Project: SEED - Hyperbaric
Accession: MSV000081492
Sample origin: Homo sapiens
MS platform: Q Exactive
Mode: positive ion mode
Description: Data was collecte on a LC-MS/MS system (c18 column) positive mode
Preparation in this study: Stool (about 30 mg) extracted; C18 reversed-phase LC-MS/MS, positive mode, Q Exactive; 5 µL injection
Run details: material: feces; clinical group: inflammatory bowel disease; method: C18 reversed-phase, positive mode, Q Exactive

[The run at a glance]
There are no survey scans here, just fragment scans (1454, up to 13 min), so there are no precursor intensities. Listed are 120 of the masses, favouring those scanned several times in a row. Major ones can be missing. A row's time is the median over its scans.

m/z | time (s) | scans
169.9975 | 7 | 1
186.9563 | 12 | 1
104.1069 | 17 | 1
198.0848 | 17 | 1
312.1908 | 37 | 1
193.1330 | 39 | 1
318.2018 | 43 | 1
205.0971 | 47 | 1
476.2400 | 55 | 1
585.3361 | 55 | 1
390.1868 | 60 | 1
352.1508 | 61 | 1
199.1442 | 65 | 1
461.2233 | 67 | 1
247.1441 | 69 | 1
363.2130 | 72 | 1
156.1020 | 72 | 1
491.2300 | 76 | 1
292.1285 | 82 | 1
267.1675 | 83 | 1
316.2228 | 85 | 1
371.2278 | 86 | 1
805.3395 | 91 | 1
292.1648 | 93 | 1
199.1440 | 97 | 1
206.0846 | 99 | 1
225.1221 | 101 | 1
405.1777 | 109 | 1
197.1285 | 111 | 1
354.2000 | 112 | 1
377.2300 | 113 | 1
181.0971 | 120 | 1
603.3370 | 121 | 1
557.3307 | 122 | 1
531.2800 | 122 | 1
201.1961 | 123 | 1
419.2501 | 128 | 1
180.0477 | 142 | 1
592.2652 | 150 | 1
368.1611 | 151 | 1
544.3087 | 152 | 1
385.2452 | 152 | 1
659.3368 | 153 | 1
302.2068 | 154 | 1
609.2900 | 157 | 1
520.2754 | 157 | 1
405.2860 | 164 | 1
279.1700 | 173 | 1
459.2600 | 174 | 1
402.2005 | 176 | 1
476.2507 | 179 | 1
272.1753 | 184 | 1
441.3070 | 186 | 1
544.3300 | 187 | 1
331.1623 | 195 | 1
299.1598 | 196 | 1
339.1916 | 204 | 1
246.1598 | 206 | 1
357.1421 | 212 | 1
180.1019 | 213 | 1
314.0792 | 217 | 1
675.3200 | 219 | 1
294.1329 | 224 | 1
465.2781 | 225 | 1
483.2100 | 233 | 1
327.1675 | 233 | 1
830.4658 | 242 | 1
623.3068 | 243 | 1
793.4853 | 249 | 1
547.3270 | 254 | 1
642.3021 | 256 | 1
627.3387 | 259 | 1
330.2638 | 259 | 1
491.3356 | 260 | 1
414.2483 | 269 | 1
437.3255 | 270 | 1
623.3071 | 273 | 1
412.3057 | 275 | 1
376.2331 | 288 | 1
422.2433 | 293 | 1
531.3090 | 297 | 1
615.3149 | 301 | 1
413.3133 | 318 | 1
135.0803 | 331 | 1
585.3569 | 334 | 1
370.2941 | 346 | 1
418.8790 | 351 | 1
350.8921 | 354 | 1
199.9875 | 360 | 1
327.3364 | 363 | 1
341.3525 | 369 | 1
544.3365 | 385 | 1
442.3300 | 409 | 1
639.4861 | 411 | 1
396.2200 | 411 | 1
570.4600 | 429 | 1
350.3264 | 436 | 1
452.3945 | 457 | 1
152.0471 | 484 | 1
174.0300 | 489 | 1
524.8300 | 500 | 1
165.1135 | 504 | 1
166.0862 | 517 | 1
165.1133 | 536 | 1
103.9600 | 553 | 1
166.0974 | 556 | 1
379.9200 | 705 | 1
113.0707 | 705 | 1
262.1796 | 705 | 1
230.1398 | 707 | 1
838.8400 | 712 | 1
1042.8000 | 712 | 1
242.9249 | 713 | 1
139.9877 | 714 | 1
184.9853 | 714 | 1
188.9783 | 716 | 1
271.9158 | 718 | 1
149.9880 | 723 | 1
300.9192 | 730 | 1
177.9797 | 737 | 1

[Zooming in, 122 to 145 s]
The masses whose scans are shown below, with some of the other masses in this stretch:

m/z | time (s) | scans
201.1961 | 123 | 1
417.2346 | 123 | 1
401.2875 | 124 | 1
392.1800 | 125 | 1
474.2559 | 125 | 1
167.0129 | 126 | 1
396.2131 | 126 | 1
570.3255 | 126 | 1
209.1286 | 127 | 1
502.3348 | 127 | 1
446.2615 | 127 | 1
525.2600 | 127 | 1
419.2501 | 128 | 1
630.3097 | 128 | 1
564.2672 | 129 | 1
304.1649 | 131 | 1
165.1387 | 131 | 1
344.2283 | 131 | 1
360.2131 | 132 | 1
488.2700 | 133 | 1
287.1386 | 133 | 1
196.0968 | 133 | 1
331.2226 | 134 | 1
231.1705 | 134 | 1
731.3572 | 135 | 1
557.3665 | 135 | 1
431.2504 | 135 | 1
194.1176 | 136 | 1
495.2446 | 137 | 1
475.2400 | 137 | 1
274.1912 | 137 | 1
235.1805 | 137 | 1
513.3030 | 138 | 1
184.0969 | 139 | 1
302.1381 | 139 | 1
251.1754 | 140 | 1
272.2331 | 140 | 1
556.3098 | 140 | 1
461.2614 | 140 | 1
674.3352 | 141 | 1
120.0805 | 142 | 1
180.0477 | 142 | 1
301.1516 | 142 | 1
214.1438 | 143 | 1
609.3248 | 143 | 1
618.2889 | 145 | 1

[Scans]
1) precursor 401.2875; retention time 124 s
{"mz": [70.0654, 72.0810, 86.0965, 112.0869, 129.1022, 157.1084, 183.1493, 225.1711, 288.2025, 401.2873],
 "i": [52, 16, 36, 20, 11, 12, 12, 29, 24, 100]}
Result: Likely formula C18H36N6O4 ([M+H]+, ion C18H37N6O4+). Class: Polypeptides.
Peak formulas, by exact mass:
70.0654 = C4H8N+
72.0810 = C4H10N+
86.0965 = C5H12N+
112.0869 = C5H10N3+
129.1022 = C6H13N2O+
157.1084 = C6H13N4O+
183.1493 = C10H19N2O+
225.1711 = C11H21N4O+ (C7H16N2O3 lost)
288.2025 = C12H26N5O3+ (C6H11NO lost)
401.2873 = C18H37N6O4+ precursor
Possible structures for C18H36N6O4 [M+H]+ (probability):
Arg-Ile-Ile, CCC(C)C(NC(=O)C(NC(=O)C(N)CCCN=C(N)N)C(C)CC)C(=O)O, p=0.08
Arg-Ile-Leu, CCC(C)C(NC(=O)C(N)CCCN=C(N)N)C(=O)NC(CC(C)C)C(=O)O, p=0.04
Arg-Leu-Ile, CCC(C)C(NC(=O)C(CC(C)C)NC(=O)C(N)CCCN=C(N)N)C(=O)O, p=0.04
not listed, p=0.84

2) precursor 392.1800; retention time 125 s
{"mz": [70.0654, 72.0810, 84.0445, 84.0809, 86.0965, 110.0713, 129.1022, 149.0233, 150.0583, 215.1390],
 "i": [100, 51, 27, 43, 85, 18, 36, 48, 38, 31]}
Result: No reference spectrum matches. No formula scored well. Fragments with one fitting formula: 129.1022 C6H13N2O+, 110.0713 C5H8N3+, 86.0965 C5H12N+, 84.0809 C5H10N+, 84.0445 C4H6NO+, 72.0810 C4H10N+, 70.0654 C4H8N+.

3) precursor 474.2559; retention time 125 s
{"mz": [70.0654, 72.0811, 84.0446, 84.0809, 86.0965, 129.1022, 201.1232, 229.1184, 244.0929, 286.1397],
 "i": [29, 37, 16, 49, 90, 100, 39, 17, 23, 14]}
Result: Ion formula probably C20H36N5O8+.
Peak formulas, by exact mass:
70.0654 = C4H8N+
72.0811 = C4H10N+
84.0446 = C4H6NO+
84.0809 = C5H10N+
86.0965 = C5H12N+
129.1022 = C6H13N2O+
201.1232 = C9H17N2O3+
229.1184 = C10H17N2O4+
244.0929 = C9H14N3O5+
286.1397 = C12H20N3O5+ (C8H16N2O3 lost)

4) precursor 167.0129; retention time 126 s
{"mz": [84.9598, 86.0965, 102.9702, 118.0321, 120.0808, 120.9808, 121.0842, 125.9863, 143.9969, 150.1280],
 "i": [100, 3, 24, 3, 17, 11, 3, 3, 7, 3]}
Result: Likely calcium adduct ion: CaC5H7N2O2+.

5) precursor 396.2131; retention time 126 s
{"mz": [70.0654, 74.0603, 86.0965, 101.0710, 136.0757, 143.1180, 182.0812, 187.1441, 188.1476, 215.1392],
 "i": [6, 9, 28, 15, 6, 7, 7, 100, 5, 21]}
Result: Likely formula C19H29N3O6 ([M+H]+, ion C19H30N3O6+). Class: Polypeptides.
Peak formulas, by exact mass:
70.0654 = C4H8N+
74.0603 = C3H8NO+
86.0965 = C5H12N+
101.0710 = C4H9N2O+
136.0757 = C8H10NO+
143.1180 = C7H15N2O+
182.0812 = C9H12NO3+
187.1441 = C9H19N2O2+
215.1392 = C10H19N2O3+ (C9H11NO3 lost)
Possible structures for C19H29N3O6 [M+H]+ (probability):
Thr-Leu-Tyr, CC(C)CC(NC(=O)C(N)C(C)O)C(=O)NC(Cc1ccc(O)cc1)C(=O)O, p=0.27
Thr-Ile-Tyr, CCC(C)C(NC(=O)C(N)C(C)O)C(=O)NC(Cc1ccc(O)cc1)C(=O)O, p=0.11
not listed, p=0.62

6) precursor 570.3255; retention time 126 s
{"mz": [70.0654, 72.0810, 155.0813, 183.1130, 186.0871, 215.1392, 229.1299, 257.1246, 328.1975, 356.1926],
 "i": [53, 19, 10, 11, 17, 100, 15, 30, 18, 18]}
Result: Likely formula C25H43N7O8 ([M+H]+, ion C25H44N7O8+).
Peak formulas, by exact mass:
70.0654 = C4H8N+
72.0810 = C4H10N+
155.0813 = C7H11N2O2+
183.1130 = C9H15N2O2+
186.0871 = C7H12N3O3+
215.1392 = C10H19N2O3+
229.1299 = C9H17N4O3+
257.1246 = C10H17N4O4+
356.1926 = C15H26N5O5+
Possible structures for C25H43N7O8 [M+H]+ (probability):
CC(N)C(=O)NCC(=O)NCC(=O)NC(C)C(=O)NC(C(=O)N1CCCC1C(=O)NC(C(=O)O)C(C)C)C(C)C (in silico), p=0.07
CC(NC(=O)CN)C(=O)NCC(=O)NC(C)C(=O)NC(C(=O)N1CCCC1C(=O)NC(C(=O)O)C(C)C)C(C)C (in silico), p=0.03
not listed, p=0.90

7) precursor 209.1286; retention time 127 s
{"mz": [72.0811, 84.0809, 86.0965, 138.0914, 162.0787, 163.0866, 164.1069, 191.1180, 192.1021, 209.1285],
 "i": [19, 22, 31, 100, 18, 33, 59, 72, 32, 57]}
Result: Composition C11H17N2O2+; not identified further.
Peak formulas, by exact mass:
72.0811 = C4H10N+ (C7H7NO2 lost)
84.0809 = C5H10N+ (C6H7NO2 lost)
86.0965 = C5H12N+ (C6H5NO2 lost)
138.0914 = C8H12NO+ (C3H5NO lost)
162.0787 = C9H10N2O+•
163.0866 = C9H11N2O+ (C2H6O lost)
164.1069 = C10H14NO+ (CH3NO lost)
191.1180 = C11H15N2O+ (H2O lost)
192.1021 = C11H14NO2+ (NH3 lost)
209.1285 = C11H17N2O2+ precursor

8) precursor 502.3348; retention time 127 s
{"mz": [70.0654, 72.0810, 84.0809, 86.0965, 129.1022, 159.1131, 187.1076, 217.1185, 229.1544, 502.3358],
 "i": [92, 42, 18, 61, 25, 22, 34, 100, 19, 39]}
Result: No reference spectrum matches. No formula scored well. Fragments with one fitting formula: 159.1131 C7H15N2O2+, 129.1022 C6H13N2O+, 86.0965 C5H12N+, 84.0809 C5H10N+, 72.0810 C4H10N+, 70.0654 C4H8N+.

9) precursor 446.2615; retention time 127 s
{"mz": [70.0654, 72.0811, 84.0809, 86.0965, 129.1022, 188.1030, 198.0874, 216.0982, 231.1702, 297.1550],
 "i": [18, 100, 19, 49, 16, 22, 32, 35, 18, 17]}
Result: Ion formula probably C19H36N5O7+.
Peak formulas, by exact mass:
70.0654 = C4H8N+
72.0811 = C4H10N+
84.0809 = C5H10N+
86.0965 = C5H12N+
129.1022 = C6H13N2O+
188.1030 = C7H14N3O3+
198.0874 = C8H12N3O3+
216.0982 = C8H14N3O4+
231.1702 = C11H23N2O3+
297.1550 = C13H21N4O4+ (C6H15NO3 lost)

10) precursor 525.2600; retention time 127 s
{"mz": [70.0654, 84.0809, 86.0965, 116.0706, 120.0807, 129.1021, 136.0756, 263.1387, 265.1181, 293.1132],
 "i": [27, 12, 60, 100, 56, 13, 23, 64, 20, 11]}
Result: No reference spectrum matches. Tentative formulas, best first: C29H37N2O7+, score 0.21. Fragments with one fitting formula: 136.0756 C8H10NO+, 129.1021 C6H13N2O+, 120.0807 C8H10N+, 116.0706 C5H10NO2+, 86.0965 C5H12N+, 84.0809 C5H10N+, 70.0654 C4H8N+.

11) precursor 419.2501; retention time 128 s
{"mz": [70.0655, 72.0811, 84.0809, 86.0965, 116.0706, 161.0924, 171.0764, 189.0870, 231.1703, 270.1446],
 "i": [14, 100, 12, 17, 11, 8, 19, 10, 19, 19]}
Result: Likely formula C18H34N4O7 ([M+H]+, ion C18H35N4O7+). Class: Carboxylic acids and derivatives.
Peak formulas, by exact mass:
70.0655 = C4H8N+
72.0811 = C4H10N+
84.0809 = C5H10N+
86.0965 = C5H12N+
116.0706 = C5H10NO2+
161.0924 = C6H13N2O3+
171.0764 = C7H11N2O3+
189.0870 = C7H13N2O4+
231.1703 = C11H23N2O3+ (C7H12N2O4 lost)
270.1446 = C12H20N3O4+ (C6H15NO3 lost)
Possible structures for C18H34N4O7 [M+H]+ (probability):
CC(C)CC(NC(=O)C(NC(=O)C(NC(=O)C(N)CO)C(C)O)C(C)C)C(=O)O, p=0.22
CCC(C)C(NC(=O)C(NC(=O)C(NC(=O)C(N)CO)C(C)O)C(C)C)C(=O)O (in silico), p=0.03
not listed, p=0.75

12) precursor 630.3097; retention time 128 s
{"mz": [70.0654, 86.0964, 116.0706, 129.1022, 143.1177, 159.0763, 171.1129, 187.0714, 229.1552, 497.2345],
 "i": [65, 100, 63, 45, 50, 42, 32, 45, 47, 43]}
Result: Likely formula C26H43N7O11 ([M+H]+, ion C26H44N7O11+).
Peak formulas, by exact mass:
70.0654 = C4H8N+
86.0964 = C5H12N+
116.0706 = C5H10NO2+
129.1022 = C6H13N2O+
143.1177 = C7H15N2O+
159.0763 = C6H11N2O3+
171.1129 = C8H15N2O2+
187.0714 = C7H11N2O4+
229.1552 = C11H21N2O3+
497.2345 = C21H33N6O8+ (C5H11NO3 lost)

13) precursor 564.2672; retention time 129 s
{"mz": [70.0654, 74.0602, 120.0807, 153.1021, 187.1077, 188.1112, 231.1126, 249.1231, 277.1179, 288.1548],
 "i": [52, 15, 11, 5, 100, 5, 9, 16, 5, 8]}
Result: Likely formula C26H37N5O9 ([M+H]+, ion C26H38N5O9+). Class: Polypeptides.
Peak formulas, by exact mass:
70.0654 = C4H8N+
74.0602 = C3H8NO+
120.0807 = C8H10N+
153.1021 = C8H13N2O+
187.1077 = C8H15N2O3+
231.1126 = C13H15N2O2+
249.1231 = C13H17N2O3+
277.1179 = C14H17N2O4+
288.1548 = C12H22N3O5+
Possible structures for C26H37N5O9 [M+H]+ (probability):
CC(NC(=O)C1CCCN1C(=O)C(NC(=O)C(Cc1ccccc1)NC(=O)C(N)CCC(=O)O)C(C)O)C(=O)O (in silico), p=0.20
not listed, p=0.80

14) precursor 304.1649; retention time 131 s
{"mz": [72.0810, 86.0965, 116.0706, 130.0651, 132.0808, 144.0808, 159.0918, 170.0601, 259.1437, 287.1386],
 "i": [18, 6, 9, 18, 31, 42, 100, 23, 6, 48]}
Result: Tentatively tryptophylvaline, CC(C)C(NC(=O)C(N)Cc1c[nH]c2ccccc12)C(=O)O or a related isomer (C16H21N3O3, [M+H]+). Class: Carboxylic acids and derivatives.
Peak formulas, by exact mass:
72.0810 = C4H10N+
86.0965 = C5H12N+
116.0706 = C5H10NO2+ (C11H12N2O lost)
130.0651 = C9H8N+ (C7H14N2O3 lost)
132.0808 = C9H10N+ (C7H12N2O3 lost)
144.0808 = C10H10N+ (C6H12N2O3 lost)
159.0918 = C10H11N2+ (C6H11NO3 lost)
170.0601 = C11H8NO+ (C5H14N2O2 lost)
259.1437 = C15H19N2O2+ (CH3NO lost)
287.1386 = C16H19N2O3+ (NH3 lost)

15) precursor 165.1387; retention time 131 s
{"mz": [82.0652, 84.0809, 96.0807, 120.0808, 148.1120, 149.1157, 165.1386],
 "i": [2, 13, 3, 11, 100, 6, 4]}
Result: Composition C10H17N2+; not identified further.
Peak formulas, by exact mass:
84.0809 = C5H10N+ (C5H7N lost)
120.0808 = C8H10N+ (C2H7N lost)
148.1120 = C10H14N+ (NH3 lost)
165.1386 = C10H17N2+ precursor

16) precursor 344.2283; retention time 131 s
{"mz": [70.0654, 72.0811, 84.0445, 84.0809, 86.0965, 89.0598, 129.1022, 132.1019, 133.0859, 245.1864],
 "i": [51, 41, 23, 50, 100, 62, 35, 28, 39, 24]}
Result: Ion formula probably C14H34NO8+.
Peak formulas, by exact mass:
89.0598 = C4H9O2+
133.0859 = C6H13O3+

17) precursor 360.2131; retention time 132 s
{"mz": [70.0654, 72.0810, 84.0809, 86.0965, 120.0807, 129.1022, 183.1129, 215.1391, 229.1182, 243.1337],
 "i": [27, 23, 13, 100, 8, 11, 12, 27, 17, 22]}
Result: Likely formula C16H29N3O6 ([M+H]+, ion C16H30N3O6+).
Peak formulas, by exact mass:
70.0654 = C4H8N+
72.0810 = C4H10N+
84.0809 = C5H10N+
86.0965 = C5H12N+
120.0807 = C8H10N+
129.1022 = C6H13N2O+
183.1129 = C9H15N2O2+ (C7H15NO4 lost)
215.1391 = C10H19N2O3+ (C6H11NO3 lost)
229.1182 = C10H17N2O4+ (C6H13NO2 lost)
243.1337 = C11H19N2O4+ (C5H11NO2 lost)
Possible structures for C16H29N3O6 [M+H]+ (probability):
Ile-Glu-Val, CCC(C)C(N)C(=O)NC(CCC(=O)O)C(=O)NC(C(=O)O)C(C)C, p=0.43
Leu-Glu-Val, CC(C)CC(N)C(=O)NC(CCC(=O)O)C(=O)NC(C(=O)O)C(C)C, p=0.09
not listed, p=0.48

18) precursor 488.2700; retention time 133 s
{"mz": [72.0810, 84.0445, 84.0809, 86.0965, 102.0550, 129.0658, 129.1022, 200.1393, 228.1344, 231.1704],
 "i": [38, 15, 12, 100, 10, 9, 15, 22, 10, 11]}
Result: Likely formula C21H37N5O8 ([M+H]+, ion C21H38N5O8+).
Peak formulas, by exact mass:
72.0810 = C4H10N+
84.0445 = C4H6NO+
84.0809 = C5H10N+
86.0965 = C5H12N+
102.0550 = C4H8NO2+
129.0658 = C5H9N2O2+
129.1022 = C6H13N2O+
200.1393 = C9H18N3O2+
228.1344 = C10H18N3O3+
231.1704 = C11H23N2O3+

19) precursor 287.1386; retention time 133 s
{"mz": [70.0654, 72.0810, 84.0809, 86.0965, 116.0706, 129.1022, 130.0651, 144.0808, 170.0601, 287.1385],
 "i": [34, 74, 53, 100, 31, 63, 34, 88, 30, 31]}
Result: Elutes with scan 14, and the two masses fit one molecule, C16H21N3O3, as [M+H]+ there and [M+H-NH3]+ here. The ion is then C16H19N2O3+.
Peak formulas, by exact mass:
70.0654 = C4H8N+
72.0810 = C4H10N+
84.0809 = C5H10N+
86.0965 = C5H12N+
116.0706 = C5H10NO2+ (C11H9NO lost)
129.1022 = C6H13N2O+ (C10H6O2 lost)
130.0651 = C9H8N+ (C7H11NO3 lost)
144.0808 = C10H10N+ (C6H9NO3 lost)
170.0601 = C11H8NO+ (C5H11NO2 lost)
287.1385 = C16H19N2O3+ precursor

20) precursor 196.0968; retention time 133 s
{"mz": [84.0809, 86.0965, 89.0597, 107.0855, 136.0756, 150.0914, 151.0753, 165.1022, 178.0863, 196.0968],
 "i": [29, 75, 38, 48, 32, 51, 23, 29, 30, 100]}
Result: Likely formula C10H13NO3 ([M+H]+, ion C10H14NO3+).
Peak formulas, by exact mass:
84.0809 = C5H10N+ (C5H4O3 lost)
89.0597 = C4H9O2+ (C6H5NO lost)
107.0855 = C8H11+ (C2H3NO3 lost)
136.0756 = C8H10NO+ (C2H4O2 lost)
150.0914 = C9H12NO+ (CH2O2 lost)
151.0753 = C9H11O2+ (CH3NO lost)
178.0863 = C10H12NO2+ (H2O lost)
196.0968 = C10H14NO3+ precursor
Possible structures (probability):
CC12C(=O)NC(=O)C1(C)C1CCC2O1 as [M+H]+, p=0.38
CC1C=CC(CO)C2C(=O)NC(=O)C12 as [M+H]+, p=0.05
2-formamido-4-methylideneocta-5,7-dienoic acid, C=CC=CC(=C)CC(NC=O)C(=O)O as [M+H]+, p=0.03
kainic acid, C=C(C)C1CNC(C(=O)O)C1CC(=O)O as [M+H-H2O]+, p=0.03
not listed, p=0.51

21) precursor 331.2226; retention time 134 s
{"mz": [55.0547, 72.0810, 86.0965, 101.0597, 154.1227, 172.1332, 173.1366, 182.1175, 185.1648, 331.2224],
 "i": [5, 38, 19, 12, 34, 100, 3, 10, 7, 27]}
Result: Likely formula C16H30N2O5 ([M+H]+, ion C16H31N2O5+).
Peak formulas, by exact mass:
55.0547 = C4H7+
72.0810 = C4H10N+
86.0965 = C5H12N+
101.0597 = C5H9O2+
154.1227 = C9H16NO+ (C7H15NO4 lost)
172.1332 = C9H18NO2+ (C7H13NO3 lost)
182.1175 = C10H16NO2+ (C6H15NO3 lost)
185.1648 = C10H21N2O+ (C6H10O4 lost)
331.2224 = C16H31N2O5+ precursor

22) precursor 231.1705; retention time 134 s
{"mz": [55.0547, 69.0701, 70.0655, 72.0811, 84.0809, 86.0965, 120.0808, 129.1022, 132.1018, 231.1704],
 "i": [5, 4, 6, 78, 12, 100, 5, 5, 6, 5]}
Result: C11H22N2O3, [M+H]+: ValylIsoleucine or an isomer (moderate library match). CCC(C)C(NC(=O)C(N)C(C)C)C(=O)O The isomer Leucylvaline (CC(C)CC(N)C(=O)NC(C(=O)O)C(C)C) fits about as well. Class: Carboxylic acids and derivatives.
Peak formulas, by exact mass:
55.0547 = C4H7+ (C7H16N2O3 lost)
70.0655 = C4H8N+ (C7H15NO3 lost)
72.0811 = C4H10N+ (C7H13NO3 lost)
84.0809 = C5H10N+ (C6H13NO3 lost)
86.0965 = C5H12N+ (C6H11NO3 lost)
129.1022 = C6H13N2O+ (C5H10O2 lost)
132.1018 = C6H14NO2+ (C5H9NO lost)
231.1704 = C11H23N2O3+ precursor

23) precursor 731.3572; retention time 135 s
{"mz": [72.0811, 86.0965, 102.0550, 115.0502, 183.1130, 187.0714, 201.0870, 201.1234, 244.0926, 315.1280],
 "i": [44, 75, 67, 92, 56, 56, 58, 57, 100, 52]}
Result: Likely formula C30H50N8O13 ([M+H]+, ion C30H51N8O13+).
Peak formulas, by exact mass:
72.0811 = C4H10N+
86.0965 = C5H12N+
102.0550 = C4H8NO2+
115.0502 = C4H7N2O2+
183.1130 = C9H15N2O2+
187.0714 = C7H11N2O4+
201.0870 = C8H13N2O4+
201.1234 = C9H17N2O3+
244.0926 = C9H14N3O5+
315.1280 = C11H23O10+

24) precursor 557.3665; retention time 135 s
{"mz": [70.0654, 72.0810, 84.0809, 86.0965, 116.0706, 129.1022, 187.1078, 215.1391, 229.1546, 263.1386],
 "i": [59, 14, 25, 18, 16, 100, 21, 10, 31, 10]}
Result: Likely formula C26H48N6O7 ([M+H]+, ion C26H49N6O7+).
Peak formulas, by exact mass:
70.0654 = C4H8N+
72.0810 = C4H10N+
84.0809 = C5H10N+
86.0965 = C5H12N+
116.0706 = C5H10NO2+
129.1022 = C6H13N2O+
187.1078 = C8H15N2O3+
215.1391 = C10H19N2O3+
229.1546 = C11H21N2O3+
263.1386 = C14H19N2O3+

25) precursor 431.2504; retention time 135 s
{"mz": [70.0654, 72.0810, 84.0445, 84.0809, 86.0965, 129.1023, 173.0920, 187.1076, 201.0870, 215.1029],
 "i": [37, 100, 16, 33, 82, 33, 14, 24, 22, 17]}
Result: Tentatively CCC(C)C(N)C(=O)NC(C)C(=O)NC(C(=O)NC(CCC(=O)O)C(=O)O)C(C)C or a related isomer (C19H34N4O7, [M+H]+).
Peak formulas, by exact mass:
70.0654 = C4H8N+
72.0810 = C4H10N+
84.0445 = C4H6NO+
84.0809 = C5H10N+
86.0965 = C5H12N+
129.1023 = C6H13N2O+
173.0920 = C7H13N2O3+
187.1076 = C8H15N2O3+
201.0870 = C8H13N2O4+
215.1029 = C9H15N2O4+

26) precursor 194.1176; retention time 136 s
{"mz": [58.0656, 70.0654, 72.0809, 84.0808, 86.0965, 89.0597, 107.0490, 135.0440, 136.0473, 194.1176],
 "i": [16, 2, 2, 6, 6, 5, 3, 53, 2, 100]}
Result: [M]+ of C11H16NO2; best candidate, uncertain: (4-carboxyphenyl)methyl-trimethylazanium, C[N+](C)(C)Cc1ccc(C(=O)O)cc1.
Peak formulas, by exact mass:
58.0656 = C3H8N+ (C8H8O2 lost)
70.0654 = C4H8N+ (C7H8O2 lost)
72.0809 = C4H10N+ (C7H6O2 lost)
84.0808 = C5H10N+ (C6H6O2 lost)
86.0965 = C5H12N+ (C6H4O2 lost)
107.0490 = C7H7O+ (C4H9NO lost)
135.0440 = C8H7O2+ (C3H9N lost)
194.1176 = C11H16NO2+ precursor
Possible structures for C11H16NO2 [M]+ (probability):
(4-carboxyphenyl)methyl-trimethylazanium, C[N+](C)(C)Cc1ccc(C(=O)O)cc1, p=0.55
(3-carboxyphenyl)methyl-trimethylazanium, C[N+](C)(C)Cc1cccc(C(=O)O)c1, p=0.06
not listed, p=0.39

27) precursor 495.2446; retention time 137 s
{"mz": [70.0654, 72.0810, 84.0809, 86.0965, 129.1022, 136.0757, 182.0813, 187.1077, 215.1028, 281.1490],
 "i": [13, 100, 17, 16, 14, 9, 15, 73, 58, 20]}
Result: Likely formula C23H34N4O8 ([M+H]+, ion C23H35N4O8+). Class: Polypeptides.
Peak formulas, by exact mass:
70.0654 = C4H8N+
72.0810 = C4H10N+
84.0809 = C5H10N+
86.0965 = C5H12N+
129.1022 = C6H13N2O+
136.0757 = C8H10NO+
182.0813 = C9H12NO3+
187.1077 = C8H15N2O3+
215.1028 = C9H15N2O4+
281.1490 = C14H21N2O4+
Possible structures for C23H34N4O8 [M+H]+ (probability):
CC(C)C(NC(=O)C(N)CC(=O)O)C(=O)NC(C(=O)NC(Cc1ccc(O)cc1)C(=O)O)C(C)C (in silico), p=0.09
CCCC(NC(=O)C(N)CC(=O)O)C(=O)NC(C(=O)NC(Cc1ccc(O)cc1)C(=O)O)C(C)C, p=0.04
not listed, p=0.87

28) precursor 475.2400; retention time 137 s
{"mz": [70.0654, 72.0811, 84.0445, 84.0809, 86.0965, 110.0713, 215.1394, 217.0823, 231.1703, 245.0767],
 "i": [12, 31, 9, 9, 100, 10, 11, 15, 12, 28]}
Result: Composition C20H35N4O9+; not identified further. Class: Polypeptides.
Peak formulas, by exact mass:
70.0654 = C4H8N+
72.0811 = C4H10N+
84.0445 = C4H6NO+
84.0809 = C5H10N+
86.0965 = C5H12N+
110.0713 = C5H8N3+
215.1394 = C10H19N2O3+
217.0823 = C8H13N2O5+
231.1703 = C11H23N2O3+
245.0767 = C9H13N2O6+

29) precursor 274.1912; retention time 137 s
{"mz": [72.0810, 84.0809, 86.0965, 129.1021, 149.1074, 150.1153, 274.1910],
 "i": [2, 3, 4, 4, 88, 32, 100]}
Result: C16H24N3O+ fits the precursor's mass; [M+H]+ of C16H23N3O. Structure not assigned.
Peak formulas, by exact mass:
86.0965 = C5H12N+ (C11H12N2O lost)
149.1074 = C9H13N2+ (C7H11NO lost)
150.1153 = C9H14N2+•
274.1910 = C16H24N3O+ precursor

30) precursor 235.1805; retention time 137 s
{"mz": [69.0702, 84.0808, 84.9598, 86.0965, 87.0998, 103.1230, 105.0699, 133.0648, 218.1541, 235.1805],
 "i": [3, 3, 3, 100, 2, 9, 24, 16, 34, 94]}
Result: Likely formula C14H22N2O ([M+H]+, ion C14H23N2O+).
Peak formulas, by exact mass:
86.0965 = C5H12N+ (C9H11NO lost)
103.1230 = C5H15N2+ (C9H8O lost)
105.0699 = C8H9+ (C6H14N2O lost)
133.0648 = C9H9O+ (C5H14N2 lost)
218.1541 = C14H20NO+ (NH3 lost)
235.1805 = C14H23N2O+ precursor
Possible structures for C14H22N2O [M+H]+ (probability):
N-(5-aminopentyl)-3-phenylpropanamide, NCCCCCNC(=O)CCc1ccccc1 (in silico), p=0.13
N-(5-aminopentyl)-2-(4-methylphenyl)acetamide, Cc1ccc(CC(=O)NCCCCCN)cc1, p=0.04
not listed, p=0.83

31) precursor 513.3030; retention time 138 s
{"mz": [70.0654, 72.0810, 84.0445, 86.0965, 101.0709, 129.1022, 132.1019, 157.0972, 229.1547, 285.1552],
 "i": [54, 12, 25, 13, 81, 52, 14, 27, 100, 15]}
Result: Likely formula C23H40N6O7 ([M+H]+, ion C23H41N6O7+). A better scan would help confirm this.
Peak formulas, by exact mass:
70.0654 = C4H8N+
72.0810 = C4H10N+
84.0445 = C4H6NO+
86.0965 = C5H12N+
101.0709 = C4H9N2O+
129.1022 = C6H13N2O+
132.1019 = C6H14NO2+
157.0972 = C7H13N2O2+
229.1547 = C11H21N2O3+
285.1552 = C12H21N4O4+

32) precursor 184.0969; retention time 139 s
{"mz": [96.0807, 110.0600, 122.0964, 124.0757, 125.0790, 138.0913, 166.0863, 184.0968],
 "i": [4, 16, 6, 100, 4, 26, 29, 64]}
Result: Likely formula C9H13NO3 ([M+H]+, ion C9H14NO3+).
Peak formulas, by exact mass:
96.0807 = C6H10N+ (C3H4O3 lost)
110.0600 = C6H8NO+ (C3H6O2 lost)
122.0964 = C8H12N+ (CH2O3 lost)
124.0757 = C7H10NO+ (C2H4O2 lost)
138.0913 = C8H12NO+ (CH2O2 lost)
166.0863 = C9H12NO2+ (H2O lost)
184.0968 = C9H14NO3+ precursor
Possible structures for C9H13NO3 [M+H]+ (probability):
CC1(C)OC(=O)C2C(=O)NCCC21, p=0.07
O=C(O)CC12CCCN1C(=O)CC2 (in silico), p=0.04
not listed, p=0.89

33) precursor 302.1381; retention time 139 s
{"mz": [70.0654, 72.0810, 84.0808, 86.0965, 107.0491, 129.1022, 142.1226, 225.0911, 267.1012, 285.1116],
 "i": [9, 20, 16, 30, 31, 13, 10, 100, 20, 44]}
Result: Composition C17H20NO4+; not identified further.
Peak formulas, by exact mass:
107.0491 = C7H7O+ (C10H13NO3 lost)
225.0911 = C15H13O2+ (C2H7NO2 lost)
267.1012 = C17H15O3+ (H2O + NH3 lost)
285.1116 = C17H17O4+ (NH3 lost)

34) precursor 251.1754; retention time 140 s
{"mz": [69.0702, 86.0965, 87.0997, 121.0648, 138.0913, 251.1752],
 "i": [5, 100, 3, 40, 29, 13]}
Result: Likely formula C14H22N2O2 ([M+H]+, ion C14H23N2O2+). Class: Carboxylic acids and derivatives.
Peak formulas, by exact mass:
69.0702 = C5H9+ (C9H14N2O2 lost)
86.0965 = C5H12N+ (C9H11NO2 lost)
121.0648 = C8H9O+ (C6H14N2O lost)
138.0913 = C8H12NO+ (C6H11NO lost)
251.1752 = C14H23N2O2+ precursor

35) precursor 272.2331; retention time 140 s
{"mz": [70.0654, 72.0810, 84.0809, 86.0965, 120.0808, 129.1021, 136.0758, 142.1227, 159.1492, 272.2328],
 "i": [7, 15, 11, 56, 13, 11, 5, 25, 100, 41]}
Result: Likely formula C14H29N3O2 ([M+H]+, ion C14H30N3O2+). Class: Carboxylic acids and derivatives.
Peak formulas, by exact mass:
70.0654 = C4H8N+
72.0810 = C4H10N+
84.0809 = C5H10N+ (C9H20N2O2 lost)
86.0965 = C5H12N+ (C9H18N2O2 lost)
120.0808 = C8H10N+
129.1021 = C6H13N2O+ (C8H17NO lost)
136.0758 = C8H10NO+
142.1227 = C8H16NO+ (C6H14N2O lost)
159.1492 = C8H19N2O+ (C6H11NO lost)
272.2328 = C14H30N3O2+ precursor

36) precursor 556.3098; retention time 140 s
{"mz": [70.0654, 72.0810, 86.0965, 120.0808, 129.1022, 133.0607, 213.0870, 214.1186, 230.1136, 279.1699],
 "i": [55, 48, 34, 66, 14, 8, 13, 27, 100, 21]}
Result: Likely formula C24H41N7O8 ([M+H]+, ion C24H42N7O8+). Class: Polypeptides.
Peak formulas, by exact mass:
70.0654 = C4H8N+
72.0810 = C4H10N+
86.0965 = C5H12N+
120.0808 = C8H10N+
129.1022 = C6H13N2O+
133.0607 = C4H9N2O3+
213.0870 = C9H13N2O4+
214.1186 = C9H16N3O3+
230.1136 = C9H16N3O4+
279.1699 = C15H23N2O3+

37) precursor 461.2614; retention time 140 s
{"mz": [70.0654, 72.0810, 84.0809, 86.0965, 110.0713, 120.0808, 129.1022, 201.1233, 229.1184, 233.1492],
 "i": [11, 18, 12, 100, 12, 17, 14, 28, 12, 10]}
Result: Likely formula C20H36N4O8 ([M+H]+, ion C20H37N4O8+).
Peak formulas, by exact mass:
70.0654 = C4H8N+
72.0810 = C4H10N+
84.0809 = C5H10N+
86.0965 = C5H12N+
110.0713 = C5H8N3+
120.0808 = C8H10N+
129.1022 = C6H13N2O+
201.1233 = C9H17N2O3+
229.1184 = C10H17N2O4+
233.1492 = C10H21N2O4+

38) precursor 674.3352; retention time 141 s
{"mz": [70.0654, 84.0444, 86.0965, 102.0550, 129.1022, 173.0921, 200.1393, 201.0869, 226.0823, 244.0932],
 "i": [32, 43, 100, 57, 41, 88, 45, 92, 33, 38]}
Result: Ion formula probably C28H48N7O12+.
Peak formulas, by exact mass:
70.0654 = C4H8N+
84.0444 = C4H6NO+
86.0965 = C5H12N+
102.0550 = C4H8NO2+
129.1022 = C6H13N2O+
173.0921 = C7H13N2O3+
200.1393 = C9H18N3O2+
201.0869 = C8H13N2O4+
226.0823 = C9H12N3O4+
Possible structures for C28H47N7O12 [M+H]+ (probability):
CC(C)CC(NC(=O)C(C)NC(=O)C(CCC(=O)O)NC(=O)C(CCC(N)=O)NC(=O)C(N)C(C)C)C(=O)NC(CC(=O)O)C(=O)O, p=0.11
not listed, p=0.89

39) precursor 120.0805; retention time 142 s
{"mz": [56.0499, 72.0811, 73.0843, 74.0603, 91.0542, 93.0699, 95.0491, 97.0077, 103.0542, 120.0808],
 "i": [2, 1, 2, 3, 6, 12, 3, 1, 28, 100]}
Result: Composition C8H10N+; not identified further.
Peak formulas, by exact mass:
56.0499 = C3H6N+ (C5H4 lost)
91.0542 = C7H7+ (CH3N lost)
93.0699 = C7H9+ (HCN lost)
103.0542 = C8H7+ (NH3 lost)
120.0808 = C8H10N+ precursor

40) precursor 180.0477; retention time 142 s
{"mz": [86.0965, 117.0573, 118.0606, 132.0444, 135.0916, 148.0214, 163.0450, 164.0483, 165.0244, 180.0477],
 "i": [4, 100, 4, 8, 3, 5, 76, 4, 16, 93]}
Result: Likely formula C9H9NOS ([M+H]+, ion C9H10NOS+). Class: Indoles and derivatives.
Peak formulas, by exact mass:
117.0573 = C8H7N+•
132.0444 = C8H6NO+ (CH4S lost)
148.0214 = C8H6NS+ (CH4O lost)
163.0450 = C9H9NS+•
165.0244 = C8H7NOS+•
180.0477 = C9H10NOS+ precursor
Possible structures for C9H9NOS [M+H]+ (probability):
3-methylsulfinyl-1H-indole, CS(=O)c1c[nH]c2ccccc12, p=0.20
not listed, p=0.80

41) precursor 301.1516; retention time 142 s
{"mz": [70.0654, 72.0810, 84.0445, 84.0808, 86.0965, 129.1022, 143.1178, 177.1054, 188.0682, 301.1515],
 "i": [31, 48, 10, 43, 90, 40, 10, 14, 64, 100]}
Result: Likely formula C15H22N2O3 ([M+Na]+, ion C15H22N2NaO3+).
Peak formulas, by exact mass:
70.0654 = C4H8N+
72.0810 = C4H10N+
84.0445 = C4H6NO+
84.0808 = C5H10N+
86.0965 = C5H12N+
129.1022 = C6H13N2O+ (C9H9NaO2 lost)
143.1178 = C7H15N2O+ (C8H7NaO2 lost)
188.0682 = C9H11NNaO2+ (C6H11NO lost)
301.1515 = C15H22N2NaO3+ precursor
Possible structures for C15H22N2O3 [M+Na]+ (probability):
H-Leu-Phe-OH, CC(C)CC(N)C(=O)NC(Cc1ccccc1)C(=O)O, p=0.06
H-Ile-Phe, CCC(C)C(N)C(=O)NC(Cc1ccccc1)C(=O)O, p=0.05
Phenylalanylisoleucine, CCC(C)C(NC(=O)C(N)Cc1ccccc1)C(=O)O, p=0.05
H-Phe-Leu-OH, CC(C)CC(NC(=O)C(N)Cc1ccccc1)C(=O)O, p=0.03
not listed, p=0.81

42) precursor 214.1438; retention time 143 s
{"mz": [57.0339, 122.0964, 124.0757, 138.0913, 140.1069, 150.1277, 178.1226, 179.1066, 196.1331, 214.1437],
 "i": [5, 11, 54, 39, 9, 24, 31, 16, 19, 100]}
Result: Composition C11H20NO3+; not identified further.
Peak formulas, by exact mass:
57.0339 = C3H5O+ (C8H15NO2 lost)
122.0964 = C8H12N+ (C3H8O3 lost)
124.0757 = C7H10NO+ (C4H10O2 lost)
138.0913 = C8H12NO+ (C3H8O2 lost)
140.1069 = C8H14NO+ (C3H6O2 lost)
150.1277 = C10H16N+ (CH2O2 + H2O lost)
178.1226 = C11H16NO+ (2 H2O lost)
179.1066 = C11H15O2+ (H2O + NH3 lost)
196.1331 = C11H18NO2+ (H2O lost)
214.1437 = C11H20NO3+ precursor

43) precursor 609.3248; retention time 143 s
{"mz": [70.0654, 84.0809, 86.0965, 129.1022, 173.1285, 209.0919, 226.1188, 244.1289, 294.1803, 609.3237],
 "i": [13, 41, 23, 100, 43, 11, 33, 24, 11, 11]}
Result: Likely formula C28H44N6O9 ([M+H]+, ion C28H45N6O9+).
Peak formulas, by exact mass:
70.0654 = C4H8N+
84.0809 = C5H10N+
86.0965 = C5H12N+
129.1022 = C6H13N2O+
173.1285 = C8H17N2O2+
209.0919 = C10H13N2O3+
226.1188 = C10H16N3O3+
244.1289 = C10H18N3O4+
609.3237 = C28H45N6O9+ precursor

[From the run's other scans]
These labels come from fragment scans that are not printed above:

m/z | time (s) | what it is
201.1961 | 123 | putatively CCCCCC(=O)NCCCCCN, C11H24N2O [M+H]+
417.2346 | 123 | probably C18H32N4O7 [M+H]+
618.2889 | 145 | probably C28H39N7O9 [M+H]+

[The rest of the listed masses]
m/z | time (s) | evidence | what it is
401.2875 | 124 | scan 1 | probably C18H36N6O4 [M+H]+
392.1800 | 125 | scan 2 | unlabelled
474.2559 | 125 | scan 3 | tentatively C20H36N5O8+
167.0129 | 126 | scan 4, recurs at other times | probably a calcium adduct ion (perhaps background, or a peak's tail)
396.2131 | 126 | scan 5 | probably C19H29N3O6 [M+H]+
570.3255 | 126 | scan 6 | probably C25H43N7O8 [M+H]+
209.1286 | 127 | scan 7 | C11H17N2O2+
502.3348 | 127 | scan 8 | unlabelled
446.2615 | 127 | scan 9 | tentatively C19H36N5O7+
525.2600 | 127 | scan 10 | unlabelled
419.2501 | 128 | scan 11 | probably C18H34N4O7 [M+H]+
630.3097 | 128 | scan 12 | probably C26H43N7O11 [M+H]+
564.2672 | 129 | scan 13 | probably C26H37N5O9 [M+H]+
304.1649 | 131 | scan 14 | tentatively tryptophylvaline or an isomer, C16H21N3O3 [M+H]+
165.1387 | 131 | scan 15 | C10H17N2+
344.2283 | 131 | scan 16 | tentatively C14H34NO8+
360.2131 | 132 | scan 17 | probably C16H29N3O6 [M+H]+
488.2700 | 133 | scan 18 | probably C21H37N5O8 [M+H]+
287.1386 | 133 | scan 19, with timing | probably [M+H-NH3]+ of the molecule that gives 304.1649 (tentatively tryptophylvaline or an isomer)
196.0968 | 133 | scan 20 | probably C10H13NO3 [M+H]+
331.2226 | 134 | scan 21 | probably C16H30N2O5 [M+H]+
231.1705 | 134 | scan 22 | tentatively ValylIsoleucine or an isomer, C11H22N2O3 [M+H]+
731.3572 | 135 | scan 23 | probably C30H50N8O13 [M+H]+
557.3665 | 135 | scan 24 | probably C26H48N6O7 [M+H]+
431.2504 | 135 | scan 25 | tentatively CCC(C)C(N)C(=O)NC(C)C(=O)NC(C(=O)NC(CCC(=O)O)C(=O)O)C(C)C or an isomer, C19H34N4O7 [M+H]+
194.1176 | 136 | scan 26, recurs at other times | tentatively (4-carboxyphenyl)methyl-trimethylazanium, C11H16NO2 [M]+, usually a lab contaminant (perhaps background, or a peak's tail)
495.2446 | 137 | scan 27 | probably C23H34N4O8 [M+H]+
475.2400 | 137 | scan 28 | C20H35N4O9+
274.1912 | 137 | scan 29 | probably C16H23N3O [M+H]+
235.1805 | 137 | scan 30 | probably C14H22N2O [M+H]+
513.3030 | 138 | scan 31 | probably C23H40N6O7 [M+H]+
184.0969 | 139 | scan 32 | probably C9H13NO3 [M+H]+
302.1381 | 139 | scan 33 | C17H20NO4+
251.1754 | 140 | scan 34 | probably C14H22N2O2 [M+H]+
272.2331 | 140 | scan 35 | probably C14H29N3O2 [M+H]+
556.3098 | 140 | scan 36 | probably C24H41N7O8 [M+H]+
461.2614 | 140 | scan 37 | probably C20H36N4O8 [M+H]+
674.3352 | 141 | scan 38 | tentatively C28H48N7O12+
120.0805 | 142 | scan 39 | C8H10N+
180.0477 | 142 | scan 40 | probably C9H9NOS [M+H]+
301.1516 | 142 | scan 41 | probably C15H22N2O3 [M+Na]+
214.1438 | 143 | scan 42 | C11H20NO3+
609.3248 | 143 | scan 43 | probably C28H44N6O9 [M+H]+

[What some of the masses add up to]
- At 131 s, 2 masses probably come from one molecule, tentatively tryptophylvaline or an isomer (C16H21N3O3): 304.1649 [M+H]+ and 287.1386 [M+H-NH3]+.